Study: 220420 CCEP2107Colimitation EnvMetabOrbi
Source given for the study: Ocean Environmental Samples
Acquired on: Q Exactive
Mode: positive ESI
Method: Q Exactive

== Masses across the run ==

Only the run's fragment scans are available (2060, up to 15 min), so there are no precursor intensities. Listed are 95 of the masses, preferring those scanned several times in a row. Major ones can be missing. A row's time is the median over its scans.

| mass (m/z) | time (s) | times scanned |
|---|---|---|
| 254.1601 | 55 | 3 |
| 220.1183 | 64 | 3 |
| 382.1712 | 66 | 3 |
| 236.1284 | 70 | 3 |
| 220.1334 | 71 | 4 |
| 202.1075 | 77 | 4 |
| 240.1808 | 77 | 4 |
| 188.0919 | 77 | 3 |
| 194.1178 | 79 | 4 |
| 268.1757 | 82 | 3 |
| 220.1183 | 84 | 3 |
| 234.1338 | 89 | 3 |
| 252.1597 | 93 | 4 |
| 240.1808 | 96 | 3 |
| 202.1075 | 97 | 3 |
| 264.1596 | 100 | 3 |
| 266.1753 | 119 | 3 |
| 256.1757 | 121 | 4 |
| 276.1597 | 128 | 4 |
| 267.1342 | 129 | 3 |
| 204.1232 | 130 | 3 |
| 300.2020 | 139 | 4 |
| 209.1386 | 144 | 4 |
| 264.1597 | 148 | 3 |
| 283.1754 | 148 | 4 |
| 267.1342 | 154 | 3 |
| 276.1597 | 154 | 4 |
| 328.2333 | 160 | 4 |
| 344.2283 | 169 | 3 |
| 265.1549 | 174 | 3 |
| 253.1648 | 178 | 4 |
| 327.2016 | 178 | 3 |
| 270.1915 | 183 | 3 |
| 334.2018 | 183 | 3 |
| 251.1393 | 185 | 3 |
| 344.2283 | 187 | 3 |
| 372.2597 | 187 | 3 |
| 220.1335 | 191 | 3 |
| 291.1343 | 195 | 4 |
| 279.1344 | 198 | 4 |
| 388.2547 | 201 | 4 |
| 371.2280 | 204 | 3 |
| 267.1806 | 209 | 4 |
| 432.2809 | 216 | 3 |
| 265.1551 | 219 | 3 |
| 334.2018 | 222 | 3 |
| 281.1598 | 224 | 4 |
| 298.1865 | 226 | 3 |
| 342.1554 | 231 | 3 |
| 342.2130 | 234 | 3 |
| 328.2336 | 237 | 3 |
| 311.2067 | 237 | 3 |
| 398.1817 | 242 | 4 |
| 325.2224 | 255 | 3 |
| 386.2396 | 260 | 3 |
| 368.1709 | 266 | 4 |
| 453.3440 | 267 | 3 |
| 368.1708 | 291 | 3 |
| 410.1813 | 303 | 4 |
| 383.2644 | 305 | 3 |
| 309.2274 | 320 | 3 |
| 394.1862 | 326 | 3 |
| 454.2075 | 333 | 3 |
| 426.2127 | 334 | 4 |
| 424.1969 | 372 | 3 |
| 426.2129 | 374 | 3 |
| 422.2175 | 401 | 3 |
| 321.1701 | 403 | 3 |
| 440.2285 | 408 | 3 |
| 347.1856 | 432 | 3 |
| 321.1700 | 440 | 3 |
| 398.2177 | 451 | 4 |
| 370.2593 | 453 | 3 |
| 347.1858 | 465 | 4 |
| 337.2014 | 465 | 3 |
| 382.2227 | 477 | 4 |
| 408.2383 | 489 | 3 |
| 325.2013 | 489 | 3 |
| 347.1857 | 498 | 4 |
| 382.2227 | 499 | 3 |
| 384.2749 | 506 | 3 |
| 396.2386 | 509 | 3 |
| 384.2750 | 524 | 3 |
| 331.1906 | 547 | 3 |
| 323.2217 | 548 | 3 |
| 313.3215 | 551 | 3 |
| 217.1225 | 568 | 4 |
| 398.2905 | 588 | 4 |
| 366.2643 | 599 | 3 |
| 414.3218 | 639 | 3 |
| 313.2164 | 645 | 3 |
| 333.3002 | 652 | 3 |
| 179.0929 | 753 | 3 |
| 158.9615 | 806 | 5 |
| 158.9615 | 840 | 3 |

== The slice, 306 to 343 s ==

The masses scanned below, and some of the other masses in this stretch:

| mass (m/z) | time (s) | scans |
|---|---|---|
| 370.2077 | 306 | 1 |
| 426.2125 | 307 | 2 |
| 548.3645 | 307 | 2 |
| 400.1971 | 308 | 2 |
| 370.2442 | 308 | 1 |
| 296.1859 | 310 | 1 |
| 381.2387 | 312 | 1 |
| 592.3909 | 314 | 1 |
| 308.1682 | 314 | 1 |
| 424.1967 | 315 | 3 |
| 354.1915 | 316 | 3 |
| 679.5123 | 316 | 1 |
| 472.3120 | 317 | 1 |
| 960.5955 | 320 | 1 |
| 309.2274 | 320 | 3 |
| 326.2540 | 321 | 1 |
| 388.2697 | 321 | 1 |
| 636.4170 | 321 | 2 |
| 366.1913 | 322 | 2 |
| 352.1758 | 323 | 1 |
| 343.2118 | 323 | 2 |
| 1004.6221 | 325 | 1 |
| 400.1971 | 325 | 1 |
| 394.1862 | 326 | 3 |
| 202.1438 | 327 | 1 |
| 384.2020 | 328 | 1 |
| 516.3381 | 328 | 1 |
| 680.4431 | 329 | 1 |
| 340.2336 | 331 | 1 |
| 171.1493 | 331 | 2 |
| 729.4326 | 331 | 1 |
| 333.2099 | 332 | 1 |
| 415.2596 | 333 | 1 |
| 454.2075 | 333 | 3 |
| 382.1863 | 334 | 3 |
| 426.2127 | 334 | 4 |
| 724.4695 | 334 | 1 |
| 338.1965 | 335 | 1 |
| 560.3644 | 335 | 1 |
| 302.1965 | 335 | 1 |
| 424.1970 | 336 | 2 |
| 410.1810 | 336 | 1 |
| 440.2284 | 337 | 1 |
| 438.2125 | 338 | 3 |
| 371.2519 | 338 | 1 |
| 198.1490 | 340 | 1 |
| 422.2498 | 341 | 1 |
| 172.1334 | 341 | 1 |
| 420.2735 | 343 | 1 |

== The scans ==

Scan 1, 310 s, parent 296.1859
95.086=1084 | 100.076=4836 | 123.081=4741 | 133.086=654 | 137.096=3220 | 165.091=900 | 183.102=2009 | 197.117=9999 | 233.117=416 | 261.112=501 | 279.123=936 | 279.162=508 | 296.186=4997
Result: Ion formula C16H26NO4+; adduct and structure open.
Fragment ions: 95.086 C7H11+ | 100.076 C5H10NO+ | 123.081 C8H11O+ | 137.096 C9H13O+ | 165.091 C10H13O2+ | 183.102 C10H15O3+ | 197.117 C11H17O3+ | 233.117 C14H17O3+ | 296.186 precursor

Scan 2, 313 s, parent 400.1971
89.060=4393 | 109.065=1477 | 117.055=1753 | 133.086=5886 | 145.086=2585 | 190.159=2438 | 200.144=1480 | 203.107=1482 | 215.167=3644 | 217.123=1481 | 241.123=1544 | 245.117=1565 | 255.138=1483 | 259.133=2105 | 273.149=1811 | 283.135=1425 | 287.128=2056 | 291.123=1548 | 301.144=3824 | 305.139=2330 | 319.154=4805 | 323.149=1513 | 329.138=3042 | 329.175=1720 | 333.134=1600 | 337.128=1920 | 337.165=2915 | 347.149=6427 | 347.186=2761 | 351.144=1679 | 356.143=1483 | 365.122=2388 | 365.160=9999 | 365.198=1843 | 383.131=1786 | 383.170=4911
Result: Ion formula C19H30NO8+; adduct and structure open.
Fragment ions: 89.060 C4H9O2+ | 109.065 C7H9O+ | 117.055 C5H9O3+ | 133.086 C6H13O3+ | 145.086 C7H13O3+ | 190.159 C13H20N+ | 200.144 C14H18N+ | 203.107 C13H15O2+ | 215.167 C15H21N+• | 217.123 C14H17O2+ | 241.123 C16H17O2+ | 255.138 C17H19O2+ | 259.133 C16H19O3+ | 273.149 C17H21O3+ | 287.128 C17H19O4+ | 291.123 C16H19O5+ | 301.144 C18H21O4+ | 305.139 C17H21O5+ | 319.154 C18H23O5+ | 323.149 C17H23O6+ | 329.138 C19H21O5+ | 333.134 C18H21O6+ | 337.128 C17H21O7+ | 337.165 C18H25O6+ | 347.149 C19H23O6+ | 351.144 C18H23O7+ | 365.160 C19H25O7+ | 383.170 C19H27O8+

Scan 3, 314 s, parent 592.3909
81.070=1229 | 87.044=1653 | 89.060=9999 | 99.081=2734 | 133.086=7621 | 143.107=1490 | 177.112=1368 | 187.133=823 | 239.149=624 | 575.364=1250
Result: C26H58NO13+; most likely C26H54O13 as [M+NH4]+. No structure assigned. Class: Organooxygen compounds.
Fragment ions: 81.070 C6H9+ | 87.044 C4H7O2+ | 89.060 C4H9O2+ | 99.081 C6H11O+ | 133.086 C6H13O3+ | 143.107 C8H15O2+ | 177.112 C8H17O4+ | 187.133 C10H19O3+ | 239.149 C10H23O6+ | 575.364 C26H55O13+

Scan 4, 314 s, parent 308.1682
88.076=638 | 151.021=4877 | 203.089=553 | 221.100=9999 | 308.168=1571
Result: Ion formula C17H26NO2S+; adduct and structure open.
Fragment ions: 88.076 C4H10NO+ | 151.021 C8H7OS+ | 203.089 C13H15S+ | 221.100 C13H17OS+ | 308.168 precursor

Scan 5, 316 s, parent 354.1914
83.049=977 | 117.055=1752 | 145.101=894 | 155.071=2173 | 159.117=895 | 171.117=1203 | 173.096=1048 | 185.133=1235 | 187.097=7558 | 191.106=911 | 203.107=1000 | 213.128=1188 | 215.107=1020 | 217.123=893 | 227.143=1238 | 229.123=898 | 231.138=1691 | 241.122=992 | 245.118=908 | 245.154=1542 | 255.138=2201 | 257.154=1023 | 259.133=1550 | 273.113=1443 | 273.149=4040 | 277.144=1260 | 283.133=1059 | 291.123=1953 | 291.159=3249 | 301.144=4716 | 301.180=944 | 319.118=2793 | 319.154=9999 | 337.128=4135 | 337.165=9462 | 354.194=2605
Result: C18H28NO6+; most likely C18H24O6 as [M+NH4]+. No structure assigned.
Fragment ions: 83.049 C5H7O+ | 117.055 C5H9O3+ | 145.101 C11H13+ | 155.071 C8H11O3+ | 159.117 C12H15+ | 171.117 C13H15+ | 173.096 C12H13O+ | 185.133 C14H17+ | 187.097 C9H15O4+ | 191.106 C12H15O2+ | 203.107 C13H15O2+ | 213.128 C15H17O+ | 217.123 C14H17O2+ | 227.143 C16H19O+ | 229.123 C15H17O2+ | 231.138 C15H19O2+ | 241.122 C16H17O2+ | 245.118 C15H17O3+ | 245.154 C16H21O2+ | 255.138 C17H19O2+ | 257.154 C17H21O2+ | 259.133 C16H19O3+ | 273.113 C16H17O4+ | 273.149 C17H21O3+ | 277.144 C16H21O4+ | 283.133 C18H19O3+ | 291.123 C16H19O5+ | 291.159 C17H23O4+ | 301.144 C18H21O4+ | 319.154 C18H23O5+ | 337.165 C18H25O6+ | 354.194 precursor

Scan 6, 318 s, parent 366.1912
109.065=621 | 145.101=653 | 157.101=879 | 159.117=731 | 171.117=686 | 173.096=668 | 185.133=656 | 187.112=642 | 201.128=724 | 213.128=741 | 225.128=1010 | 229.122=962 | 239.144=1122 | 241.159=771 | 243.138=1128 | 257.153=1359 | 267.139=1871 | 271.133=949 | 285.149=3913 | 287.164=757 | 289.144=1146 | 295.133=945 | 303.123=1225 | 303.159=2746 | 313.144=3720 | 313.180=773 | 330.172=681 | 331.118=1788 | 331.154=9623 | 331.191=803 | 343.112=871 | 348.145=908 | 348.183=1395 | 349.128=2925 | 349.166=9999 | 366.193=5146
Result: Ion formula C19H28NO6+; adduct and structure open.
Fragment ions: 109.065 C7H9O+ | 145.101 C11H13+ | 157.101 C12H13+ | 159.117 C12H15+ | 171.117 C13H15+ | 173.096 C12H13O+ | 185.133 C14H17+ | 187.112 C13H15O+ | 201.128 C14H17O+ | 213.128 C15H17O+ | 225.128 C16H17O+ | 229.122 C15H17O2+ | 239.144 C17H19O+ | 241.159 C17H21O+ | 243.138 C16H19O2+ | 257.153 C17H21O2+ | 267.139 C18H19O2+ | 271.133 C17H19O3+ | 285.149 C18H21O3+ | 287.164 C18H23O3+ | 289.144 C17H21O4+ | 295.133 C19H19O3+ | 303.123 C17H19O5+ | 303.159 C18H23O4+ | 313.144 C19H21O4+ | 331.154 C19H23O5+ | 349.166 C19H25O6+ | 366.193 precursor

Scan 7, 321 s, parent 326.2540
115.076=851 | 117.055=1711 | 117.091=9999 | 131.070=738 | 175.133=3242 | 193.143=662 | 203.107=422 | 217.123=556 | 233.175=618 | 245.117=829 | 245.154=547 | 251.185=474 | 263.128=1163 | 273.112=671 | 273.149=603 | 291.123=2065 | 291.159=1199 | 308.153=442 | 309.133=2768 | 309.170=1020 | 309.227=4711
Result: C15H36NO6+; most likely C15H32O6 as [M+NH4]+. No structure assigned. Class: Organooxygen compounds.
Fragment ions: 115.076 C6H11O2+ | 117.055 C5H9O3+ | 117.091 C6H13O2+ | 131.070 C6H11O3+ | 175.133 C9H19O3+ | 193.143 C9H21O4+ | 233.175 C12H25O4+ | 251.185 C12H27O5+ | 309.227 C15H33O6+

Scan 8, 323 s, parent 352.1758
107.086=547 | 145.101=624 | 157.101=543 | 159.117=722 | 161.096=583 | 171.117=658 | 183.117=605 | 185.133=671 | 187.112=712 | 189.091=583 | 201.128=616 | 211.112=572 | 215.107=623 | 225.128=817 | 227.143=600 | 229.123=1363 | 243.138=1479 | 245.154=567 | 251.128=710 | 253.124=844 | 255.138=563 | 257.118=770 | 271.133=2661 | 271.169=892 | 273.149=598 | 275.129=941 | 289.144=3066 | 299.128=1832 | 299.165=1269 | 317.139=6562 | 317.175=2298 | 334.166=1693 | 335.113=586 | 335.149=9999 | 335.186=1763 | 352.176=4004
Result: Ion formula C18H26NO6+; adduct and structure open.
Fragment ions: 107.086 C8H11+ | 145.101 C11H13+ | 157.101 C12H13+ | 159.117 C12H15+ | 161.096 C11H13O+ | 171.117 C13H15+ | 183.117 C14H15+ | 185.133 C14H17+ | 187.112 C13H15O+ | 189.091 C12H13O2+ | 201.128 C14H17O+ | 211.112 C15H15O+ | 215.107 C14H15O2+ | 225.128 C16H17O+ | 227.143 C16H19O+ | 229.123 C15H17O2+ | 243.138 C16H19O2+ | 245.154 C16H21O2+ | 251.128 C14H19O4+ | 253.124 C17H17O2+ | 255.138 C17H19O2+ | 257.118 C16H17O3+ | 271.133 C17H19O3+ | 273.149 C17H21O3+ | 275.129 C16H19O4+ | 289.144 C17H21O4+ | 299.128 C18H19O4+ | 317.139 C18H21O5+ | 335.149 C18H23O6+ | 352.176 precursor

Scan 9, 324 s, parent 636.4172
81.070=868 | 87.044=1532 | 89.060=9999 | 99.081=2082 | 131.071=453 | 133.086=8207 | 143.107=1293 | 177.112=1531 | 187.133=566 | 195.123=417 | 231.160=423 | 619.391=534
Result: C28H62NO14+; most likely C28H58O14 as [M+NH4]+. No structure assigned.
Fragment ions: 81.070 C6H9+ | 87.044 C4H7O2+ | 89.060 C4H9O2+ | 99.081 C6H11O+ | 131.071 C6H11O3+ | 133.086 C6H13O3+ | 143.107 C8H15O2+ | 177.112 C8H17O4+ | 187.133 C10H19O3+ | 195.123 C8H19O5+ | 231.160 C12H23O4+ | 619.391 C28H59O14+

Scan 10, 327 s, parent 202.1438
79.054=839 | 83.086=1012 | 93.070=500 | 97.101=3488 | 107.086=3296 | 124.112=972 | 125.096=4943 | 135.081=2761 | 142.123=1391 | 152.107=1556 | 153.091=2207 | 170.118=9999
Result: Ion formula C10H20NO3+; adduct and structure open. Class: Fatty Acyls.
Fragment ions: 79.054 C6H7+ | 83.086 C6H11+ | 93.070 C7H9+ | 97.101 C7H13+ | 107.086 C8H11+ | 124.112 C8H14N+ | 125.096 C8H13O+ | 135.081 C9H11O+ | 142.123 C8H16NO+ | 152.107 C9H14NO+ | 153.091 C9H13O2+ | 170.118 C9H16NO2+

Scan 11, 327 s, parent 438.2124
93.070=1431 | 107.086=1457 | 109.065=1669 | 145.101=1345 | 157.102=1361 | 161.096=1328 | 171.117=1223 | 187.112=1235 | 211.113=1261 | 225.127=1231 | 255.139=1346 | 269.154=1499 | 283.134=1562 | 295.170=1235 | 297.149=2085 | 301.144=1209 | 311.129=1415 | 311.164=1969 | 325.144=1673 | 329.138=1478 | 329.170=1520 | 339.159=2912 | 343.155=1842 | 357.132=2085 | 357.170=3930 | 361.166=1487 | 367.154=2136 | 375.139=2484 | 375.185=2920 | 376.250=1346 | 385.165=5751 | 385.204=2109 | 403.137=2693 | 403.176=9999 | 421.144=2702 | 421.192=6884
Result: C22H32NO8+; most likely C22H28O8 as [M+NH4]+. No structure assigned.
Fragment ions: 93.070 C7H9+ | 107.086 C8H11+ | 109.065 C7H9O+ | 145.101 C11H13+ | 157.102 C12H13+ | 161.096 C11H13O+ | 171.117 C13H15+ | 187.112 C13H15O+ | 211.113 C15H15O+ | 225.127 C16H17O+ | 255.139 C17H19O2+ | 269.154 C18H21O2+ | 295.170 C20H23O2+ | 297.149 C19H21O3+ | 301.144 C18H21O4+ | 311.129 C19H19O4+ | 311.164 C20H23O3+ | 325.144 C20H21O4+ | 329.138 C19H21O5+ | 339.159 C21H23O4+ | 343.155 C20H23O5+ | 357.170 C21H25O5+ | 361.166 C20H25O6+ | 367.154 C22H23O5+ | 385.165 C22H25O6+ | 403.176 C22H27O7+

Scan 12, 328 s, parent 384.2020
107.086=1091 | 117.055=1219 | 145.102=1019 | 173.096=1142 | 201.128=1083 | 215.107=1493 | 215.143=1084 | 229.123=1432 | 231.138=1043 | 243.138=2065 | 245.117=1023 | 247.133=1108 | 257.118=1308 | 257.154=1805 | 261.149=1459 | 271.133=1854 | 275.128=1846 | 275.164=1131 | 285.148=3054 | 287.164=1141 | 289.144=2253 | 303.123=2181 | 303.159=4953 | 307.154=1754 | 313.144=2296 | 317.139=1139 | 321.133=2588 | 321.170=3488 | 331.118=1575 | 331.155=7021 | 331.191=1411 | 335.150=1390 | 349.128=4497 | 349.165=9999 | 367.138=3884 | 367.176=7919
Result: C19H30NO7+; most likely C19H26O7 as [M+NH4]+. No structure assigned.
Fragment ions: 107.086 C8H11+ | 117.055 C5H9O3+ | 145.102 C11H13+ | 173.096 C12H13O+ | 201.128 C14H17O+ | 215.143 C15H19O+ | 231.138 C15H19O2+ | 243.138 C16H19O2+ | 247.133 C15H19O3+ | 257.118 C16H17O3+ | 257.154 C17H21O2+ | 261.149 C16H21O3+ | 271.133 C17H19O3+ | 275.128 C16H19O4+ | 275.164 C17H23O3+ | 285.148 C18H21O3+ | 287.164 C18H23O3+ | 289.144 C17H21O4+ | 303.123 C17H19O5+ | 303.159 C18H23O4+ | 307.154 C17H23O5+ | 313.144 C19H21O4+ | 317.139 C18H21O5+ | 321.133 C17H21O6+ | 321.170 C18H25O5+ | 331.155 C19H23O5+ | 335.150 C18H23O6+ | 349.165 C19H25O6+ | 367.176 C19H27O7+

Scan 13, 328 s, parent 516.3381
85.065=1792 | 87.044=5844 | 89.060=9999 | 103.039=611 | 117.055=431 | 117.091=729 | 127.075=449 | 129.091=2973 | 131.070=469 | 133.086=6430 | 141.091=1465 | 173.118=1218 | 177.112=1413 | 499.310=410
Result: C23H50NO11+; most likely C23H46O11 as [M+NH4]+. No structure assigned.
Fragment ions: 85.065 C5H9O+ | 87.044 C4H7O2+ | 89.060 C4H9O2+ | 103.039 C4H7O3+ | 117.055 C5H9O3+ | 117.091 C6H13O2+ | 127.075 C7H11O2+ | 129.091 C7H13O2+ | 131.070 C6H11O3+ | 133.086 C6H13O3+ | 141.091 C8H13O2+ | 173.118 C9H17O3+ | 177.112 C8H17O4+
Candidates for C23H46O11 [M+NH4]+, with the chance of each: C=CCOCCOCCOCCOCCOCCOCCOCCOCCOCCOCCO (31%) | something else (69%)

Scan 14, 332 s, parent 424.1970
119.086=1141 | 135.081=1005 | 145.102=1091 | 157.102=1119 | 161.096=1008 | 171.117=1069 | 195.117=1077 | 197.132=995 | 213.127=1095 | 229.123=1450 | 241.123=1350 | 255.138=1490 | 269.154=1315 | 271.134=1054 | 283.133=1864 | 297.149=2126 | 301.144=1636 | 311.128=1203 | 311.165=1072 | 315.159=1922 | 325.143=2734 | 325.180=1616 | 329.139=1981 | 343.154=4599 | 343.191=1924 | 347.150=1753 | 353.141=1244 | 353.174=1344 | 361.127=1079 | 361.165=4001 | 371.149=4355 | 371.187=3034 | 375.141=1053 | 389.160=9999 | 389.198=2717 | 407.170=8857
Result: C21H30NO8+; most likely C21H26O8 as [M+NH4]+. No structure assigned.
Fragment ions: 119.086 C9H11+ | 135.081 C9H11O+ | 145.102 C11H13+ | 157.102 C12H13+ | 161.096 C11H13O+ | 171.117 C13H15+ | 195.117 C15H15+ | 197.132 C15H17+ | 213.127 C15H17O+ | 229.123 C15H17O2+ | 241.123 C16H17O2+ | 255.138 C17H19O2+ | 269.154 C18H21O2+ | 271.134 C17H19O3+ | 283.133 C18H19O3+ | 297.149 C19H21O3+ | 301.144 C18H21O4+ | 311.128 C19H19O4+ | 311.165 C20H23O3+ | 315.159 C19H23O4+ | 325.143 C20H21O4+ | 329.139 C19H21O5+ | 343.154 C20H23O5+ | 347.150 C19H23O6+ | 361.165 C20H25O6+ | 371.149 C21H23O6+ | 389.160 C21H25O7+ | 407.170 C21H27O8+

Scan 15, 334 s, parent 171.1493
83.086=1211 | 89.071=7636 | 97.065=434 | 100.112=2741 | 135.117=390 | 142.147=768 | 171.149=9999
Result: C9H19N2O+; most likely C9H18N2O as [M+H]+. No structure assigned.
Fragment ions: 83.086 C6H11+ | 89.071 C3H9N2O+ | 97.065 C6H9O+ | 100.112 C6H14N+ | 171.149 precursor

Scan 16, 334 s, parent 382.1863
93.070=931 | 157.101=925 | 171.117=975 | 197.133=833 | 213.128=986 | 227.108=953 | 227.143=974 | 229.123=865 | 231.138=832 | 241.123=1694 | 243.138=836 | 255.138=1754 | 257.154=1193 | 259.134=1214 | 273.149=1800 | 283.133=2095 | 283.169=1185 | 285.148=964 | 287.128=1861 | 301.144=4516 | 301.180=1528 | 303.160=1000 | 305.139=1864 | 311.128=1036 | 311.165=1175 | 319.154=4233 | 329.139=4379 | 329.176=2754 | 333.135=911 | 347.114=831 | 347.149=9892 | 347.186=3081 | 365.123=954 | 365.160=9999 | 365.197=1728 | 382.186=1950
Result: C19H28NO7+; most likely C19H24O7 as [M+NH4]+. No structure assigned.
Fragment ions: 93.070 C7H9+ | 157.101 C12H13+ | 171.117 C13H15+ | 197.133 C15H17+ | 213.128 C15H17O+ | 227.143 C16H19O+ | 229.123 C15H17O2+ | 231.138 C15H19O2+ | 241.123 C16H17O2+ | 243.138 C16H19O2+ | 255.138 C17H19O2+ | 257.154 C17H21O2+ | 259.134 C16H19O3+ | 273.149 C17H21O3+ | 283.133 C18H19O3+ | 285.148 C18H21O3+ | 287.128 C17H19O4+ | 301.144 C18H21O4+ | 303.160 C18H23O4+ | 305.139 C17H21O5+ | 311.128 C19H19O4+ | 319.154 C18H23O5+ | 329.139 C19H21O5+ | 347.149 C19H23O6+ | 365.160 C19H25O7+ | 382.186 precursor

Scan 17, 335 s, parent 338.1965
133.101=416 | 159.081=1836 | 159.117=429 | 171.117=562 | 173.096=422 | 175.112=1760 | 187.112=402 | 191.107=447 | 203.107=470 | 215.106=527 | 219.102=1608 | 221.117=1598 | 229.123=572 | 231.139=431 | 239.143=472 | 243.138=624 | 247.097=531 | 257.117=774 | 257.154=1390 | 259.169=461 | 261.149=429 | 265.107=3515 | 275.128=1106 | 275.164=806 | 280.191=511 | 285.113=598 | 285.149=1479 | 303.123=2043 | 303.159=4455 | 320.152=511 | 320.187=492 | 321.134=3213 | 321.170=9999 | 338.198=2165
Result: Ion formula C18H28NO5+; adduct and structure open.
Fragment ions: 133.101 C10H13+ | 159.081 C11H11O+ | 159.117 C12H15+ | 171.117 C13H15+ | 173.096 C12H13O+ | 175.112 C12H15O+ | 187.112 C13H15O+ | 191.107 C12H15O2+ | 203.107 C13H15O2+ | 219.102 C13H15O3+ | 221.117 C13H17O3+ | 229.123 C15H17O2+ | 231.139 C15H19O2+ | 239.143 C17H19O+ | 243.138 C16H19O2+ | 257.117 C16H17O3+ | 257.154 C17H21O2+ | 259.169 C17H23O2+ | 261.149 C16H21O3+ | 265.107 C14H17O5+ | 275.128 C16H19O4+ | 275.164 C17H23O3+ | 280.191 C16H26NO3+ | 285.149 C18H21O3+ | 303.159 C18H23O4+ | 320.187 C18H26NO4+ | 321.170 C18H25O5+ | 338.198 precursor

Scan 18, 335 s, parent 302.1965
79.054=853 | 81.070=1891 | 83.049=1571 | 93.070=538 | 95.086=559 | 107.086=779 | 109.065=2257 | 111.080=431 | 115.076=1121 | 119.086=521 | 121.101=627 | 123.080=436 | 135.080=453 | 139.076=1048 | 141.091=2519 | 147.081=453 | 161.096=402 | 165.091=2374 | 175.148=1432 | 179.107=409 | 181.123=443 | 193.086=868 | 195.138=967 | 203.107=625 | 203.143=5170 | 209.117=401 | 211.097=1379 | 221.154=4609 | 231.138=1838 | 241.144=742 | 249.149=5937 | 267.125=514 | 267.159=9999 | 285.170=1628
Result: Ion formula C15H28NO5+; adduct and structure open.
Fragment ions: 79.054 C6H7+ | 81.070 C6H9+ | 83.049 C5H7O+ | 93.070 C7H9+ | 95.086 C7H11+ | 107.086 C8H11+ | 109.065 C7H9O+ | 111.080 C7H11O+ | 115.076 C6H11O2+ | 119.086 C9H11+ | 121.101 C9H13+ | 123.080 C8H11O+ | 135.080 C9H11O+ | 139.076 C8H11O2+ | 141.091 C8H13O2+ | 147.081 C10H11O+ | 161.096 C11H13O+ | 165.091 C10H13O2+ | 175.148 C13H19+ | 181.123 C11H17O2+ | 195.138 C12H19O2+ | 203.107 C13H15O2+ | 203.143 C14H19O+ | 209.117 C12H17O3+ | 221.154 C14H21O2+ | 231.138 C15H19O2+ | 241.144 C13H21O4+ | 249.149 C15H21O3+ | 267.159 C15H23O4+ | 285.170 C15H25O5+

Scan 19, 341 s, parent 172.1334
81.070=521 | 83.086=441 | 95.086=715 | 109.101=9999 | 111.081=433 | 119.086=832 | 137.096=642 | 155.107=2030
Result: C9H18NO2+; most likely C9H14O2 as [M+NH4]+. No structure assigned.
Fragment ions: 81.070 C6H9+ | 83.086 C6H11+ | 95.086 C7H11+ | 109.101 C8H13+ | 111.081 C7H11O+ | 119.086 C9H11+ | 137.096 C9H13O+ | 155.107 C9H15O2+

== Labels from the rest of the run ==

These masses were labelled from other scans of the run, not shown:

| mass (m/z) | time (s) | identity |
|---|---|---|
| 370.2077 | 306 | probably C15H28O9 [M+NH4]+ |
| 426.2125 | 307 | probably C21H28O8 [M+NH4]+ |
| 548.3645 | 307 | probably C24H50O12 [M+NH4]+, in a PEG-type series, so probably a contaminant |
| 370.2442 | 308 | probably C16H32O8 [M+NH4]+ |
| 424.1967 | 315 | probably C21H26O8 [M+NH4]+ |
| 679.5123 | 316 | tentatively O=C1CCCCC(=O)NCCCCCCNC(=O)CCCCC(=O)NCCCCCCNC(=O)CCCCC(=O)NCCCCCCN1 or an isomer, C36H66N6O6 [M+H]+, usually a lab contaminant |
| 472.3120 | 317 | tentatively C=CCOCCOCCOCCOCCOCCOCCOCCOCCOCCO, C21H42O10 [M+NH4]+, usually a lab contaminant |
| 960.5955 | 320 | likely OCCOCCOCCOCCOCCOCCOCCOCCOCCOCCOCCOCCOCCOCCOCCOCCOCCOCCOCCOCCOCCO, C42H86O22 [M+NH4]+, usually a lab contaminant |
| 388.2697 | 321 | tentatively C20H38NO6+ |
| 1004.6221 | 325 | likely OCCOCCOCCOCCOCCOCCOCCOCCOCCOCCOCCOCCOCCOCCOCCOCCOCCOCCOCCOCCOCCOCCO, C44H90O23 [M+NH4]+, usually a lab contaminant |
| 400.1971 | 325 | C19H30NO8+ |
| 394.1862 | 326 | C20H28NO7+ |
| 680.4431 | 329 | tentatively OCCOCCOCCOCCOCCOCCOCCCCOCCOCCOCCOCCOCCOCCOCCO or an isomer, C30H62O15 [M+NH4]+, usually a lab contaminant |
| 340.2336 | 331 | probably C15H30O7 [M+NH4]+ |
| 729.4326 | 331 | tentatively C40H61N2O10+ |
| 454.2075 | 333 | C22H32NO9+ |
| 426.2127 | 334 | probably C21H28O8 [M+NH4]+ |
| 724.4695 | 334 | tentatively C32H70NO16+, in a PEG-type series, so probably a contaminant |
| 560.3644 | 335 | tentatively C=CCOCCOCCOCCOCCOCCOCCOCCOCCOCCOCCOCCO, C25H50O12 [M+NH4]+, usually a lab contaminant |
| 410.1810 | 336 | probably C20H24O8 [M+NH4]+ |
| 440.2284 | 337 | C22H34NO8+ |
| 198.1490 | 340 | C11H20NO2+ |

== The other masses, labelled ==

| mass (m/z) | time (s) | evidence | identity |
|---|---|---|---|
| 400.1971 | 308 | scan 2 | C19H30NO8+ |
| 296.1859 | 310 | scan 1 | C16H26NO4+ |
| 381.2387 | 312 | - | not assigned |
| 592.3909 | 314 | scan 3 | probably C26H54O13 [M+NH4]+, in a PEG-type series, so probably a contaminant |
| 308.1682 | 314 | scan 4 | C17H26NO2S+ |
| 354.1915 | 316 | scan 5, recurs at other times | probably C18H24O6 [M+NH4]+ (perhaps background, or a peak's tail) |
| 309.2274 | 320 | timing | probably [M+H]+ of the molecule that gives 326.2540 (C15H32O6) |
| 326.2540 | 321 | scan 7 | probably C15H32O6 [M+NH4]+ |
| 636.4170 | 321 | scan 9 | probably C28H58O14 [M+NH4]+, in a PEG-type series, so probably a contaminant |
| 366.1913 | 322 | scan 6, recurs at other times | C19H28NO6+ (perhaps background, or a peak's tail) |
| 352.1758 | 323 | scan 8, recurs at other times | C18H26NO6+ (perhaps background, or a peak's tail) |
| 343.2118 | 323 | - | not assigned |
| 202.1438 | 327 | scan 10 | C10H20NO3+ |
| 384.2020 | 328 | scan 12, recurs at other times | probably C19H26O7 [M+NH4]+ (perhaps background, or a peak's tail) |
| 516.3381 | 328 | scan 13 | probably C23H46O11 [M+NH4]+, in a PEG-type series, so probably a contaminant |
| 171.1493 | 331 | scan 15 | probably C9H18N2O [M+H]+ |
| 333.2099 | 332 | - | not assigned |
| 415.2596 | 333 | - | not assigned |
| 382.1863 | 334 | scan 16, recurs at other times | probably C19H24O7 [M+NH4]+ (perhaps background, or a peak's tail) |
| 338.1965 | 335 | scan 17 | C18H28NO5+ |
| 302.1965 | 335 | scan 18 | C15H28NO5+ |
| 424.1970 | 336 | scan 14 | probably C21H26O8 [M+NH4]+ |
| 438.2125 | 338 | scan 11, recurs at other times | probably C22H28O8 [M+NH4]+ (perhaps background, or a peak's tail) |
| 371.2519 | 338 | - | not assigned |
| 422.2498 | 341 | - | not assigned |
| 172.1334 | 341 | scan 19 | probably C9H14O2 [M+NH4]+ |
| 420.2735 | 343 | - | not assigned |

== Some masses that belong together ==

- At 321 s, 2 masses probably come from one molecule, C15H32O6: 326.2540 [M+NH4]+ and 309.2274 [M+H]+.